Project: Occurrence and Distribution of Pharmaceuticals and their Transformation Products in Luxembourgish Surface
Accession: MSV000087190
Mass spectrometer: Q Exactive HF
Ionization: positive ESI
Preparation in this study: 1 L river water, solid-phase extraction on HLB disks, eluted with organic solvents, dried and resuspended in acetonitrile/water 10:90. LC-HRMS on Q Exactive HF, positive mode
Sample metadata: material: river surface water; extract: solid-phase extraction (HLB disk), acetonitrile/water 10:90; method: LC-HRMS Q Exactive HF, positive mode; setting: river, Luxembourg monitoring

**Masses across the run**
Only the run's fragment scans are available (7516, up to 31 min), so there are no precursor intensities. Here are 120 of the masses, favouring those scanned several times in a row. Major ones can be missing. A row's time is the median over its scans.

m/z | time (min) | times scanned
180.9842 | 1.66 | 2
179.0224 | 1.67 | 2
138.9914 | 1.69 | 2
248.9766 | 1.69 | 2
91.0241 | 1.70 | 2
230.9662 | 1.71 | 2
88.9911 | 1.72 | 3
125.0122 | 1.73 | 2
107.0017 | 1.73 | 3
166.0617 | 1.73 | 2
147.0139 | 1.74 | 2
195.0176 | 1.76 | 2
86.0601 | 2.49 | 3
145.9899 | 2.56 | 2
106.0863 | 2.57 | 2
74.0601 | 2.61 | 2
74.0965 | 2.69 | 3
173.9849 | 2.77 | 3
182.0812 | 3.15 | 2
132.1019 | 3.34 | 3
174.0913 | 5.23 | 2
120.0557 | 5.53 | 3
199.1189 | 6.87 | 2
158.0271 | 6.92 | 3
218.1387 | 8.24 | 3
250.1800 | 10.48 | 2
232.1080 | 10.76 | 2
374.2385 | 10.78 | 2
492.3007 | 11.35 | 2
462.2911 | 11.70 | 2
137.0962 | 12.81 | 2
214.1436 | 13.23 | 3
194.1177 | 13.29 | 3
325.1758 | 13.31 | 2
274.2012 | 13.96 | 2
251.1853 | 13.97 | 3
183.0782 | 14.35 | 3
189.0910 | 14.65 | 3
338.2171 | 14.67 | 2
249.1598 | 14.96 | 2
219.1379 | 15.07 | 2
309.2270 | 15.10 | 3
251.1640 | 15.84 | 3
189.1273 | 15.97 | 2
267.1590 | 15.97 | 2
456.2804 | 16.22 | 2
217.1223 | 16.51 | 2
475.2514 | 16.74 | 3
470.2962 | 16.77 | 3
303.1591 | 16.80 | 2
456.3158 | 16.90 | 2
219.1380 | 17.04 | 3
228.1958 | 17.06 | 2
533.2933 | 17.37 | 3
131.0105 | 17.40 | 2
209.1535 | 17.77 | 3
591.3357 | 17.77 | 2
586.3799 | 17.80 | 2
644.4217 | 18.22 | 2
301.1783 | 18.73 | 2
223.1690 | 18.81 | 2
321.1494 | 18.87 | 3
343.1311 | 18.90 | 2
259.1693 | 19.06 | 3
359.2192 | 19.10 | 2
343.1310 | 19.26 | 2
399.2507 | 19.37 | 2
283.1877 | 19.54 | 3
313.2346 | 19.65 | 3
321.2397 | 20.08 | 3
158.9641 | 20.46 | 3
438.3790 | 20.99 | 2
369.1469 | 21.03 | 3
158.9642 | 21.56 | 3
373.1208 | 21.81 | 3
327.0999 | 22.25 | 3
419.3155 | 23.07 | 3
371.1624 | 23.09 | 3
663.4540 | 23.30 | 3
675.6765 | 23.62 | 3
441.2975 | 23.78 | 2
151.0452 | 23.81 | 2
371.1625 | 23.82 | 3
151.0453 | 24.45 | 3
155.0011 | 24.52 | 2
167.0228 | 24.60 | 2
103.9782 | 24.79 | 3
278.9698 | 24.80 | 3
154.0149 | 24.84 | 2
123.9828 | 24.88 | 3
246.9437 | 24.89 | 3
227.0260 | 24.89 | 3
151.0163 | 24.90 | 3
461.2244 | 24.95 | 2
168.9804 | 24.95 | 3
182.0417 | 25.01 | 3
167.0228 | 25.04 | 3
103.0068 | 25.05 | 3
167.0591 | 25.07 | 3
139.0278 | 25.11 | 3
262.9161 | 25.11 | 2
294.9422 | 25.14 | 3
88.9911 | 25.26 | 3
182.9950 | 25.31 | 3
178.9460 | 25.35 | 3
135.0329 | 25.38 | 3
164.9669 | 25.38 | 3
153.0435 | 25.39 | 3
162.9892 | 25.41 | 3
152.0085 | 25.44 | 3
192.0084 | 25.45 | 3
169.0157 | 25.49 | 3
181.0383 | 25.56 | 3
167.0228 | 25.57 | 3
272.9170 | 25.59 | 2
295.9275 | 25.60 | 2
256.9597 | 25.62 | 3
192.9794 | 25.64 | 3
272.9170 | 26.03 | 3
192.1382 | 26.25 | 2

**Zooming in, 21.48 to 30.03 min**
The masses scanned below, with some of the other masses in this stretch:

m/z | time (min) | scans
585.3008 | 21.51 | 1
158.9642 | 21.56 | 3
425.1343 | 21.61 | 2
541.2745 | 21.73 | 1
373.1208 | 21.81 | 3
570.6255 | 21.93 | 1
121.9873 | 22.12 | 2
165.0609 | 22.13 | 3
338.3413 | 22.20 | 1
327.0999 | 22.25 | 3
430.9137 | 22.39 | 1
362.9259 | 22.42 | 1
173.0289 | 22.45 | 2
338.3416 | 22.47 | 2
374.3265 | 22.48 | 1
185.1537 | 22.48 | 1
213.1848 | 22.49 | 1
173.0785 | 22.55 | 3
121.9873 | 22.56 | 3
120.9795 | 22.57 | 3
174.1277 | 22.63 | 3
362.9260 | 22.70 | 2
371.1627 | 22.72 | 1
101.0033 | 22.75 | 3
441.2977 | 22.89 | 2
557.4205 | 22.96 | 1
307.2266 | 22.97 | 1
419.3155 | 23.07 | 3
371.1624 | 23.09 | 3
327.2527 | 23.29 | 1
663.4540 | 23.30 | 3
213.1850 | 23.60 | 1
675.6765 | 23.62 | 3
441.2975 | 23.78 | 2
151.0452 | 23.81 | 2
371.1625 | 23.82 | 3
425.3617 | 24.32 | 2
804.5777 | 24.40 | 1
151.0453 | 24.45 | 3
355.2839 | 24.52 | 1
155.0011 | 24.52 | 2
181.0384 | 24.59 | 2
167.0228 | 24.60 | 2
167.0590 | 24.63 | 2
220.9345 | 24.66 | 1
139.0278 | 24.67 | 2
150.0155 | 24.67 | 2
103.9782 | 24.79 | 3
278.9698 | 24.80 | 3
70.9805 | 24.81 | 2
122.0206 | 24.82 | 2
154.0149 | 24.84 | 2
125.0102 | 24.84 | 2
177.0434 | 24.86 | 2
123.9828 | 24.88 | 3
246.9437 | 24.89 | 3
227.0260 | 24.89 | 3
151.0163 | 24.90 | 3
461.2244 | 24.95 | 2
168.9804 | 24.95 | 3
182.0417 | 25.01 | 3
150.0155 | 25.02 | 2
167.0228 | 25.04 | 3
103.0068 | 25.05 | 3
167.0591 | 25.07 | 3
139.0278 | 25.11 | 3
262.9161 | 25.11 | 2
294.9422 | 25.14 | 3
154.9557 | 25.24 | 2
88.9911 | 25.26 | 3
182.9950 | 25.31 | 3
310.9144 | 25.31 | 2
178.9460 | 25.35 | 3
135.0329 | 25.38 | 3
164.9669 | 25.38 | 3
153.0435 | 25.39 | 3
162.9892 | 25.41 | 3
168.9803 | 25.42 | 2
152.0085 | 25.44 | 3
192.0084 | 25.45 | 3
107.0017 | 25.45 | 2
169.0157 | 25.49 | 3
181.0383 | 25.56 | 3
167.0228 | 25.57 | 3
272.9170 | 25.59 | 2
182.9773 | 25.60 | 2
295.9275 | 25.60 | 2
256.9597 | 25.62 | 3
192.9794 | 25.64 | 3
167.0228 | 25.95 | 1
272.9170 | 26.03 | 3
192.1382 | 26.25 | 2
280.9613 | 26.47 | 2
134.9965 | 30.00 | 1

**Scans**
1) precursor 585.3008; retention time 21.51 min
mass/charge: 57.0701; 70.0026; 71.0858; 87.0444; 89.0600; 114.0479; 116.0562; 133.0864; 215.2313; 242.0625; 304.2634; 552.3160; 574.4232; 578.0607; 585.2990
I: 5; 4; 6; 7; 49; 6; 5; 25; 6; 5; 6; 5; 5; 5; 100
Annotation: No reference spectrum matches. No formula scored well. Low-mass fragments fit 133.0864 C6H13O3+, 89.0600 C4H9O2+, 87.0444 C4H7O2+, 71.0858 C5H11+, 57.0701 C4H9+. Often a marker: 133.0864 (polyethylene glycol unit), 89.0600 (polyethylene glycol unit); isomers are possible.

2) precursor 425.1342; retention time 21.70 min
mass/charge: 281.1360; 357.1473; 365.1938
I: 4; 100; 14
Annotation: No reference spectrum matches. Ranked ion formulas (unconfirmed): C19H27ClNaO7+ 0.08.

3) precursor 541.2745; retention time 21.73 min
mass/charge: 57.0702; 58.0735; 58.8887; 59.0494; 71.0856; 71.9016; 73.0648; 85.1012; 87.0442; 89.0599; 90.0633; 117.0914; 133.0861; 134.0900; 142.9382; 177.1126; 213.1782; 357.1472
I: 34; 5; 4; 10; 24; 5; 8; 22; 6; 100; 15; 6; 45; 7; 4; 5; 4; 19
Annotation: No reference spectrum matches. No formula scored well. Low-mass fragments fit 133.0861 C6H13O3+, 117.0914 C6H13O2+, 89.0599 C4H9O2+, 87.0442 C4H7O2+, 85.1012 C6H13+, 73.0648 C4H9O+, 71.0856 C5H11+, 59.0494 C3H7O+, 57.0702 C4H9+. Often a marker: 133.0861 (polyethylene glycol unit), 89.0599 (polyethylene glycol unit); isomers are possible.

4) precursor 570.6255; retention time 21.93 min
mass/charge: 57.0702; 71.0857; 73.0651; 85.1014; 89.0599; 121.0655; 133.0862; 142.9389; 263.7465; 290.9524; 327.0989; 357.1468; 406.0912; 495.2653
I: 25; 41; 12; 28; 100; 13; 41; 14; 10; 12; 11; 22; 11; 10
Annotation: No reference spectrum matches. No formula scored well. Low-mass fragments fit 133.0862 C6H13O3+, 121.0655 C8H9O+, 89.0599 C4H9O2+, 85.1014 C6H13+, 73.0651 C4H9O+, 71.0857 C5H11+, 57.0702 C4H9+. Often a marker: 133.0862 (polyethylene glycol unit), 89.0599 (polyethylene glycol unit); isomers are possible.

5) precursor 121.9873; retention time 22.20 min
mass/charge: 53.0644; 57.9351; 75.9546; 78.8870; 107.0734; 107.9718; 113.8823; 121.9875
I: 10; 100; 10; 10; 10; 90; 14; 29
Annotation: Reads as inorganic or metal-containing ion.

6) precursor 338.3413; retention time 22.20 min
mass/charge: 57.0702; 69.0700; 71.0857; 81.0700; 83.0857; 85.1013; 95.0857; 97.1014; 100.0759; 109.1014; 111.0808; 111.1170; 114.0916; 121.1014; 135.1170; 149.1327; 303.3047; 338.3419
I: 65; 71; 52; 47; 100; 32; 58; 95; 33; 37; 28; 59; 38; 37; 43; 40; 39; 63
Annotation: Ion C22H44NO+, likely [M+H]+ of C22H43NO; structure open. Class: Fatty Acyls.
Fragment ions: 57.0702: C4H9+; 69.0700: C5H9+; 71.0857: C5H11+; 81.0700: C6H9+; 83.0857: C6H11+; 85.1013: C6H13+; 95.0857: C7H11+; 97.1014: C7H13+; 100.0759: C5H10NO+; 109.1014: C8H13+; 111.0808: C7H11O+; 111.1170: C8H15+; 114.0916: C6H12NO+; 121.1014: C9H13+; 135.1170: C10H15+; 149.1327: C11H17+; 303.3047: C22H39+ (H2O + NH3 lost); 338.3419: C22H44NO+ precursor

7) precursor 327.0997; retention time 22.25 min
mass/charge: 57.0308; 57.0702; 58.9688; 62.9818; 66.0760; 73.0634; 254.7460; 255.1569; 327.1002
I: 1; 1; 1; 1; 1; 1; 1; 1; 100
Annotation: Tentative composition C20H16NaO3+. May be an in-source fragment.

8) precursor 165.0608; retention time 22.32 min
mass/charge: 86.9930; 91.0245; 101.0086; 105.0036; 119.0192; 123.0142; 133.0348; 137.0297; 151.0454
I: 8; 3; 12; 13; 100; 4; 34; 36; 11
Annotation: Reads as magnesium adduct ion (MgC4H13O5+).

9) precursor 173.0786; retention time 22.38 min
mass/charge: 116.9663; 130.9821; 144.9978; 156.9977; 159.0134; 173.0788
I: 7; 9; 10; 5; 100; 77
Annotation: Tentative composition C6H14NaO4+. This ion alone may not settle the call.

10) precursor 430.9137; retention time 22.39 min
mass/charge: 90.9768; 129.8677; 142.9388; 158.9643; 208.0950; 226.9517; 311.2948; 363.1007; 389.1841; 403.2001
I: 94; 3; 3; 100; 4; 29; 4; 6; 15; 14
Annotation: Reads as salt cluster ion.

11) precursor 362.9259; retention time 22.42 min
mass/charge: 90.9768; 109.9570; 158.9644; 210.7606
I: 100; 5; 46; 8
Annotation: Reads as salt cluster ion.

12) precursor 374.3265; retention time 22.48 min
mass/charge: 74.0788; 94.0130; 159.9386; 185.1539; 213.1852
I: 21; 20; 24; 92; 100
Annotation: The ion is C21H44NO4+. Class: Fatty Acyls.
Fragment ions: 185.1539: C11H21O2+; 213.1852: C13H25O2+

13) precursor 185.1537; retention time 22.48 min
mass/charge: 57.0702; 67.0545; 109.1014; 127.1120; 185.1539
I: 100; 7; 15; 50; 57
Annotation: The ion is C11H21O2+. Class: Fatty Acyls. May be an in-source fragment.
Fragment ions: 57.0702: C4H9+; 67.0545: C5H7+; 109.1014: C8H13+ (C3H8O2 lost); 127.1120: C8H15O+ (C3H6O lost); 185.1539: C11H21O2+ precursor

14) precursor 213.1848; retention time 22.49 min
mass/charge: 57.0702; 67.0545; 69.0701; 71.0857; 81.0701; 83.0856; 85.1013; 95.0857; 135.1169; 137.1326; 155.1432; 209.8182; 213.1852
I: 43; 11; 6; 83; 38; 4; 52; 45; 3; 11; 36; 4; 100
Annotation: The ion is C13H25O2+. Class: Fatty Acyls. May be an in-source fragment.
Fragment ions: 57.0702: C4H9+; 67.0545: C5H7+; 69.0701: C5H9+; 71.0857: C5H11+; 81.0701: C6H9+; 83.0856: C6H11+; 85.1013: C6H13+; 95.0857: C7H11+; 137.1326: C10H17+ (C3H8O2 lost); 155.1432: C10H19O+ (C3H6O lost); 213.1852: C13H25O2+ precursor

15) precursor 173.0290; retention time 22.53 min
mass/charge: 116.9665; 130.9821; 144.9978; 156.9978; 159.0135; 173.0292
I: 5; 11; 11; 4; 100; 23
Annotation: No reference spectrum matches. No formula scored well. Neutral losses: C2H4 to 144.9978, C3H6 to 130.9821.

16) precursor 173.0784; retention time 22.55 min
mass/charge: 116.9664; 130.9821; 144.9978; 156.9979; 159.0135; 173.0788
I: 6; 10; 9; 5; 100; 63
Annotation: Tentative composition C6H14NaO4+. This ion alone may not settle the call. Much of the strong signal is not assigned to this ion.

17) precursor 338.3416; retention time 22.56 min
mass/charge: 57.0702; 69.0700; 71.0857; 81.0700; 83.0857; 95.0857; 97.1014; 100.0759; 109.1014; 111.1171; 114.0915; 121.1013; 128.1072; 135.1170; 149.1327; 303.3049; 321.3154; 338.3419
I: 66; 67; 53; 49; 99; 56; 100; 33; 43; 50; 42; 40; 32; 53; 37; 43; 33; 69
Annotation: Ion C22H44NO+, likely [M+H]+ of C22H43NO; structure open. Class: Fatty Acyls.
Fragment ions: 57.0702: C4H9+; 69.0700: C5H9+; 71.0857: C5H11+; 81.0700: C6H9+; 83.0857: C6H11+; 95.0857: C7H11+; 97.1014: C7H13+; 100.0759: C5H10NO+; 109.1014: C8H13+; 111.1171: C8H15+; 114.0915: C6H12NO+; 121.1013: C9H13+; 128.1072: C7H14NO+; 135.1170: C10H15+; 149.1327: C11H17+; 303.3049: C22H39+ (H2O + NH3 lost); 321.3154: C22H41O+ (NH3 lost); 338.3419: C22H44NO+ precursor

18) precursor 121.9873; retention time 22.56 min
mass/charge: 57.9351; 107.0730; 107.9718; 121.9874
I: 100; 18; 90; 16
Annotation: Reads as inorganic or metal-containing ion.

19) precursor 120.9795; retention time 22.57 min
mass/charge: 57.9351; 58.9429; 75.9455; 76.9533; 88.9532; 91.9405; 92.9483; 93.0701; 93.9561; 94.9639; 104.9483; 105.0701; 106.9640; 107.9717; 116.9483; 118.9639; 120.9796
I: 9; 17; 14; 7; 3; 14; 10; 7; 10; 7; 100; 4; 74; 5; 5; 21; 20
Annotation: Reads as inorganic or metal-containing ion.

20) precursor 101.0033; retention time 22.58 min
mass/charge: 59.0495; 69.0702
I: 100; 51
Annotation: The ion is C2H6NaOS+. This ion alone may not settle the call.

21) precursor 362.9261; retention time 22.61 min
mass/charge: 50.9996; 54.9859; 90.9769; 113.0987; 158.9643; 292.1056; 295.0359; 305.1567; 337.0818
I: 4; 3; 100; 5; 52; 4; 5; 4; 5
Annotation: Reads as salt cluster ion. A better scan would help confirm this.

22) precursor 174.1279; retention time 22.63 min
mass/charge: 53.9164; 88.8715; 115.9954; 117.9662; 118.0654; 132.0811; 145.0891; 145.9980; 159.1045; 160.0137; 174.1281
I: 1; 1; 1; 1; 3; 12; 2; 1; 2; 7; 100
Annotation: Tentatively 2,2,4-Trimethyl-1,2-dihydroquinoline, CC1=CC(C)(C)Nc2ccccc21 (C12H15N, [M+H]+).
Chance of each structure for C12H15N [M+H]+: 2,2,4-Trimethyl-1,2-dihydroquinoline, CC1=CC(C)(C)Nc2ccccc21 (67%); none of these (33%)
Fragment ions: 118.0654: C8H8N+ (C4H8 lost); 132.0811: C9H10N+ (C3H6 lost); 145.0891: C10H11N+•; 159.1045: C11H13N+•; 174.1281: C12H16N+ precursor

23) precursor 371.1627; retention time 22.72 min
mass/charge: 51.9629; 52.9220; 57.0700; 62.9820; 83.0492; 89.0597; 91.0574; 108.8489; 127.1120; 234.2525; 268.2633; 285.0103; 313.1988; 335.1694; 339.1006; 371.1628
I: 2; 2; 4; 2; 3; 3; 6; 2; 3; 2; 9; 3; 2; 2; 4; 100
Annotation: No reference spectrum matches. No formula scored well. Low-mass fragments fit 127.1120 C8H15O+, 89.0597 C4H9O2+, 83.0492 C5H7O+, 57.0700 C4H9+. Often a marker: 89.0597 (polyethylene glycol unit); isomers are possible.

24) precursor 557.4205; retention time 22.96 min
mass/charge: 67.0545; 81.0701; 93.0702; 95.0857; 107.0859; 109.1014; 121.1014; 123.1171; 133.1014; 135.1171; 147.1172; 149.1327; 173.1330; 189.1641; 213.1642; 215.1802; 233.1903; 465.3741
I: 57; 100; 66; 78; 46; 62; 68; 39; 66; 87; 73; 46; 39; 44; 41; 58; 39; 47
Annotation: The ion is C35H57O5+.
Fragment ions: 67.0545: C5H7+; 81.0701: C6H9+; 93.0702: C7H9+; 95.0857: C7H11+; 107.0859: C8H11+; 109.1014: C8H13+; 121.1014: C9H13+; 123.1171: C9H15+; 133.1014: C10H13+; 135.1171: C10H15+; 147.1172: C11H15+; 149.1327: C11H17+; 173.1330: C13H17+; 189.1641: C14H21+; 213.1642: C16H21+; 215.1802: C16H23+; 233.1903: C16H25O+; 465.3741: C32H49O2+ (C3H8O3 lost)

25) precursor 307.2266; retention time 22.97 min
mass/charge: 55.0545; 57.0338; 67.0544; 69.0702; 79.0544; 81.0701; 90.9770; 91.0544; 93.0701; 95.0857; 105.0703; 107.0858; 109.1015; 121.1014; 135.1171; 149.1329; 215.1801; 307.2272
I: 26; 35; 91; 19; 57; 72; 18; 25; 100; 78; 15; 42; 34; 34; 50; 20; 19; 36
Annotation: The ion is C19H31O3+.
Fragment ions: 55.0545: C4H7+; 57.0338: C3H5O+; 67.0544: C5H7+; 69.0702: C5H9+; 79.0544: C6H7+; 81.0701: C6H9+; 91.0544: C7H7+; 93.0701: C7H9+; 95.0857: C7H11+; 105.0703: C8H9+; 107.0858: C8H11+; 109.1015: C8H13+; 121.1014: C9H13+; 135.1171: C10H15+; 149.1329: C11H17+; 215.1801: C16H23+ (C3H8O3 lost); 307.2272: C19H31O3+ precursor

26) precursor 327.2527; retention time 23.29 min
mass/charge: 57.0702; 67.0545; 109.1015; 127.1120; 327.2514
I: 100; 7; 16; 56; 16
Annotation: The ion is C19H35O4+. May be an in-source fragment.
Fragment ions: 57.0702: C4H9+; 67.0545: C5H7+; 109.1015: C8H13+; 127.1120: C8H15O+; 327.2514: C19H35O4+ precursor

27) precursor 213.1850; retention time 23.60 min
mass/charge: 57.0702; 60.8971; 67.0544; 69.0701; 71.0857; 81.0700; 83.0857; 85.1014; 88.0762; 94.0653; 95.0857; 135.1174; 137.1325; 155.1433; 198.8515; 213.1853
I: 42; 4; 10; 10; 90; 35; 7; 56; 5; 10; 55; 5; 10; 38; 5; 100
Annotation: The ion is C13H25O2+.
Fragment ions: 57.0702: C4H9+; 67.0544: C5H7+; 69.0701: C5H9+; 71.0857: C5H11+; 81.0700: C6H9+; 83.0857: C6H11+; 85.1014: C6H13+; 95.0857: C7H11+; 135.1174: C10H15+; 137.1325: C10H17+ (C3H8O2 lost); 155.1433: C10H19O+ (C3H6O lost); 213.1853: C13H25O2+ precursor

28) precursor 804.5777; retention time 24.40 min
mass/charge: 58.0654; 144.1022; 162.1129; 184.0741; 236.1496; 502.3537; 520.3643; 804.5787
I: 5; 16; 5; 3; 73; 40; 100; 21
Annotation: DGTS or DGTA betaine lipid; DGTS 40:10; C50H77NO7; [M+H]+.
Fragment ions: 58.0654: C3H8N+; 144.1022: C7H14NO2+; 162.1129: C7H16NO3+; 236.1496: C10H22NO5+; 502.3537: C30H48NO5+; 520.3643: C30H50NO6+; 804.5787: C50H78NO7+ precursor

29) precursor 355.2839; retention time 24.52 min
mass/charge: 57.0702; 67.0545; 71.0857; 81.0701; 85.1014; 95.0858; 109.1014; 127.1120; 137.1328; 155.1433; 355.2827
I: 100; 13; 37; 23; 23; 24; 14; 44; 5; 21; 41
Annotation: The ion is C21H39O4+. May be an in-source fragment.
Fragment ions: 57.0702: C4H9+; 67.0545: C5H7+; 71.0857: C5H11+; 81.0701: C6H9+; 85.1014: C6H13+; 95.0858: C7H11+; 109.1014: C8H13+; 127.1120: C8H15O+; 137.1328: C10H17+; 155.1433: C10H19O+; 355.2827: C21H39O4+ precursor

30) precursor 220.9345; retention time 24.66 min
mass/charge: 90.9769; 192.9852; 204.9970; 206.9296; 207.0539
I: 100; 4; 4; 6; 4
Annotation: Reads as inorganic or metal-containing ion.

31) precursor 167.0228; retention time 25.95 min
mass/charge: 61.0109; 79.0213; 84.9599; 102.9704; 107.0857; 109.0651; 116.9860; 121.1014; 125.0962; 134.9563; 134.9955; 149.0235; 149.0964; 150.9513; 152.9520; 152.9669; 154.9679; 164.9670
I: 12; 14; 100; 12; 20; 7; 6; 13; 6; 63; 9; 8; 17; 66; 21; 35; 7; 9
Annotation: Reads as inorganic or metal-containing ion.

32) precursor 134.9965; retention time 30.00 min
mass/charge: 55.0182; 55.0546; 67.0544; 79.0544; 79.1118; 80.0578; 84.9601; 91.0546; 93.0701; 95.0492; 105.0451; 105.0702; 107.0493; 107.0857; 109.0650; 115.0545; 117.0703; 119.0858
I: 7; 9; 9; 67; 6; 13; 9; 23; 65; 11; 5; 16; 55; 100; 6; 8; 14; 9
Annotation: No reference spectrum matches. No formula scored well. Low-mass fragments fit 55.0182 C3H3O+.

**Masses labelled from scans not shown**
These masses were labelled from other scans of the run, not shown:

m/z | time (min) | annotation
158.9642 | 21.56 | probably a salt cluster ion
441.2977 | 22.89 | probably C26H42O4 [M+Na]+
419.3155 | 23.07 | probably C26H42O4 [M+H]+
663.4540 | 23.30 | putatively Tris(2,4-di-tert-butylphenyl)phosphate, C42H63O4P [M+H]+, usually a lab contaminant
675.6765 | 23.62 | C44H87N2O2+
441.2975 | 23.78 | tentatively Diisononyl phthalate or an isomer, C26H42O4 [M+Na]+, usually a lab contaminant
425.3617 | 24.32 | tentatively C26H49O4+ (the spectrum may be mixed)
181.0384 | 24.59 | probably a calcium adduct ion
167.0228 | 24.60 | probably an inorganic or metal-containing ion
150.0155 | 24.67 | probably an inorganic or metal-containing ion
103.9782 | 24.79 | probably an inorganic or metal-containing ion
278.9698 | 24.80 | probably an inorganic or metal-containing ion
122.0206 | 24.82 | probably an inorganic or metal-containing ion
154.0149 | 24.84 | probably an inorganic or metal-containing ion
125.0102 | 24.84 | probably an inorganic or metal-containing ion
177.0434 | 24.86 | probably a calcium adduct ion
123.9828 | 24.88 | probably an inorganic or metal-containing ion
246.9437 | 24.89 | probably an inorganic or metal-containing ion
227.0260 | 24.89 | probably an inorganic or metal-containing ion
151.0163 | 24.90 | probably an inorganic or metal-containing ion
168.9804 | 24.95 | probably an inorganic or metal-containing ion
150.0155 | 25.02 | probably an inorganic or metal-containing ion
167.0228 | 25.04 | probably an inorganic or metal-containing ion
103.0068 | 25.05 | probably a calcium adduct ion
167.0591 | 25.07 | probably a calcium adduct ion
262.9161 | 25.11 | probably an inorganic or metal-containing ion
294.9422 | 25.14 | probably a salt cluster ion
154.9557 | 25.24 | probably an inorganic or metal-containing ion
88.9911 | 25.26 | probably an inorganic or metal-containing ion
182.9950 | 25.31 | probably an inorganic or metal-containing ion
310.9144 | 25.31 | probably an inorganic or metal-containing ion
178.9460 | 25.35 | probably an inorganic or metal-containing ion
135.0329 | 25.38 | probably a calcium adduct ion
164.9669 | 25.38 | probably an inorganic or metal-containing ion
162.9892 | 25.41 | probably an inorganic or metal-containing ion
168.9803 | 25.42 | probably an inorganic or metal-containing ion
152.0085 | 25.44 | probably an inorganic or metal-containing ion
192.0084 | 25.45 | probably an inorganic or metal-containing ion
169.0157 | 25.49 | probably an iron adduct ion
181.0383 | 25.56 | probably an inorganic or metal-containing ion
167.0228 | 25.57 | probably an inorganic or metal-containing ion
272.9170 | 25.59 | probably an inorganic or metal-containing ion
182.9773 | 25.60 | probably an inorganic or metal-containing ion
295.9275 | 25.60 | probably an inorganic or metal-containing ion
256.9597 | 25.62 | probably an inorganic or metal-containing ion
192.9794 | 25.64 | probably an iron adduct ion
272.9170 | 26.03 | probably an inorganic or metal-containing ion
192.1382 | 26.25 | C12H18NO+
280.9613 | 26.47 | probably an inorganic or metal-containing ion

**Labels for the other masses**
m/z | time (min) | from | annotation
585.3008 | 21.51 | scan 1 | unlabelled
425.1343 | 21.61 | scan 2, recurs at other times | unlabelled (perhaps background, or a peak's tail)
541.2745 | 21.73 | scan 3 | unlabelled
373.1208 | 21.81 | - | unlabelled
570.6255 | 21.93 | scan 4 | unlabelled
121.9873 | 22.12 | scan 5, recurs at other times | probably an inorganic or metal-containing ion (perhaps background, or a peak's tail)
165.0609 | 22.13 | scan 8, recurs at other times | probably a magnesium adduct ion (perhaps background, or a peak's tail)
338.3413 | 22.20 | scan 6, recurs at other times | probably C22H43NO [M+H]+ (perhaps background, or a peak's tail)
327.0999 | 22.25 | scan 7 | tentatively C20H16NaO3+
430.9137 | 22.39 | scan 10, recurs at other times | probably a salt cluster ion (perhaps background, or a peak's tail)
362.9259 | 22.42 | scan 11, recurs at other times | probably a salt cluster ion (perhaps background, or a peak's tail)
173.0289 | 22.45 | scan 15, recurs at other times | unlabelled (perhaps background, or a peak's tail)
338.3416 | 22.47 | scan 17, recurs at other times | probably C22H43NO [M+H]+ (perhaps background, or a peak's tail)
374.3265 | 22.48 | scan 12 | C21H44NO4+
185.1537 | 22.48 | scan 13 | C11H21O2+
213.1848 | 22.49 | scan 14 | C13H25O2+
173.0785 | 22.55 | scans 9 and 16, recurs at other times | tentatively C6H14NaO4+ (perhaps background, or a peak's tail)
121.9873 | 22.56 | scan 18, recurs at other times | probably an inorganic or metal-containing ion (perhaps background, or a peak's tail)
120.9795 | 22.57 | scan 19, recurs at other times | probably an inorganic or metal-containing ion (perhaps background, or a peak's tail)
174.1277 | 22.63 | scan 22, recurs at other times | tentatively 2,2,4-Trimethyl-1,2-dihydroquinoline, C12H15N [M+H]+, usually a lab contaminant (perhaps background, or a peak's tail)
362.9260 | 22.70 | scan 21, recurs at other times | probably a salt cluster ion (perhaps background, or a peak's tail)
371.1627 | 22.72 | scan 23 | unlabelled
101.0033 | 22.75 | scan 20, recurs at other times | probably C2H6NaOS+ (perhaps background, or a peak's tail)
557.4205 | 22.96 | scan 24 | C35H57O5+
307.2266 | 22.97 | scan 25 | C19H31O3+
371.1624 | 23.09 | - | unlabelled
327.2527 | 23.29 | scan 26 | C19H35O4+
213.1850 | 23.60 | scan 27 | C13H25O2+
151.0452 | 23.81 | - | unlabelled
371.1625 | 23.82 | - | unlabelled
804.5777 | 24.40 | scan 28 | DGTS 40:10, C50H77NO7 [M+H]+
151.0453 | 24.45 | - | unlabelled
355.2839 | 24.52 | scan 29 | C21H39O4+
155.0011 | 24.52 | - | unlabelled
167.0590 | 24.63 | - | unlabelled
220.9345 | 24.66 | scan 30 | probably an inorganic or metal-containing ion
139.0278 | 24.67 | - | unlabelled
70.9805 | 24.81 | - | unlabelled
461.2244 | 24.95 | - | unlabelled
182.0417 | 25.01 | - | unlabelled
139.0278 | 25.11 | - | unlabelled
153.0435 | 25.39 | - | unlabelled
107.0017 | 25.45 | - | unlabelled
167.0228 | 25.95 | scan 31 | probably an inorganic or metal-containing ion
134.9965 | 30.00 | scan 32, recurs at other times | unlabelled (perhaps background, or a peak's tail)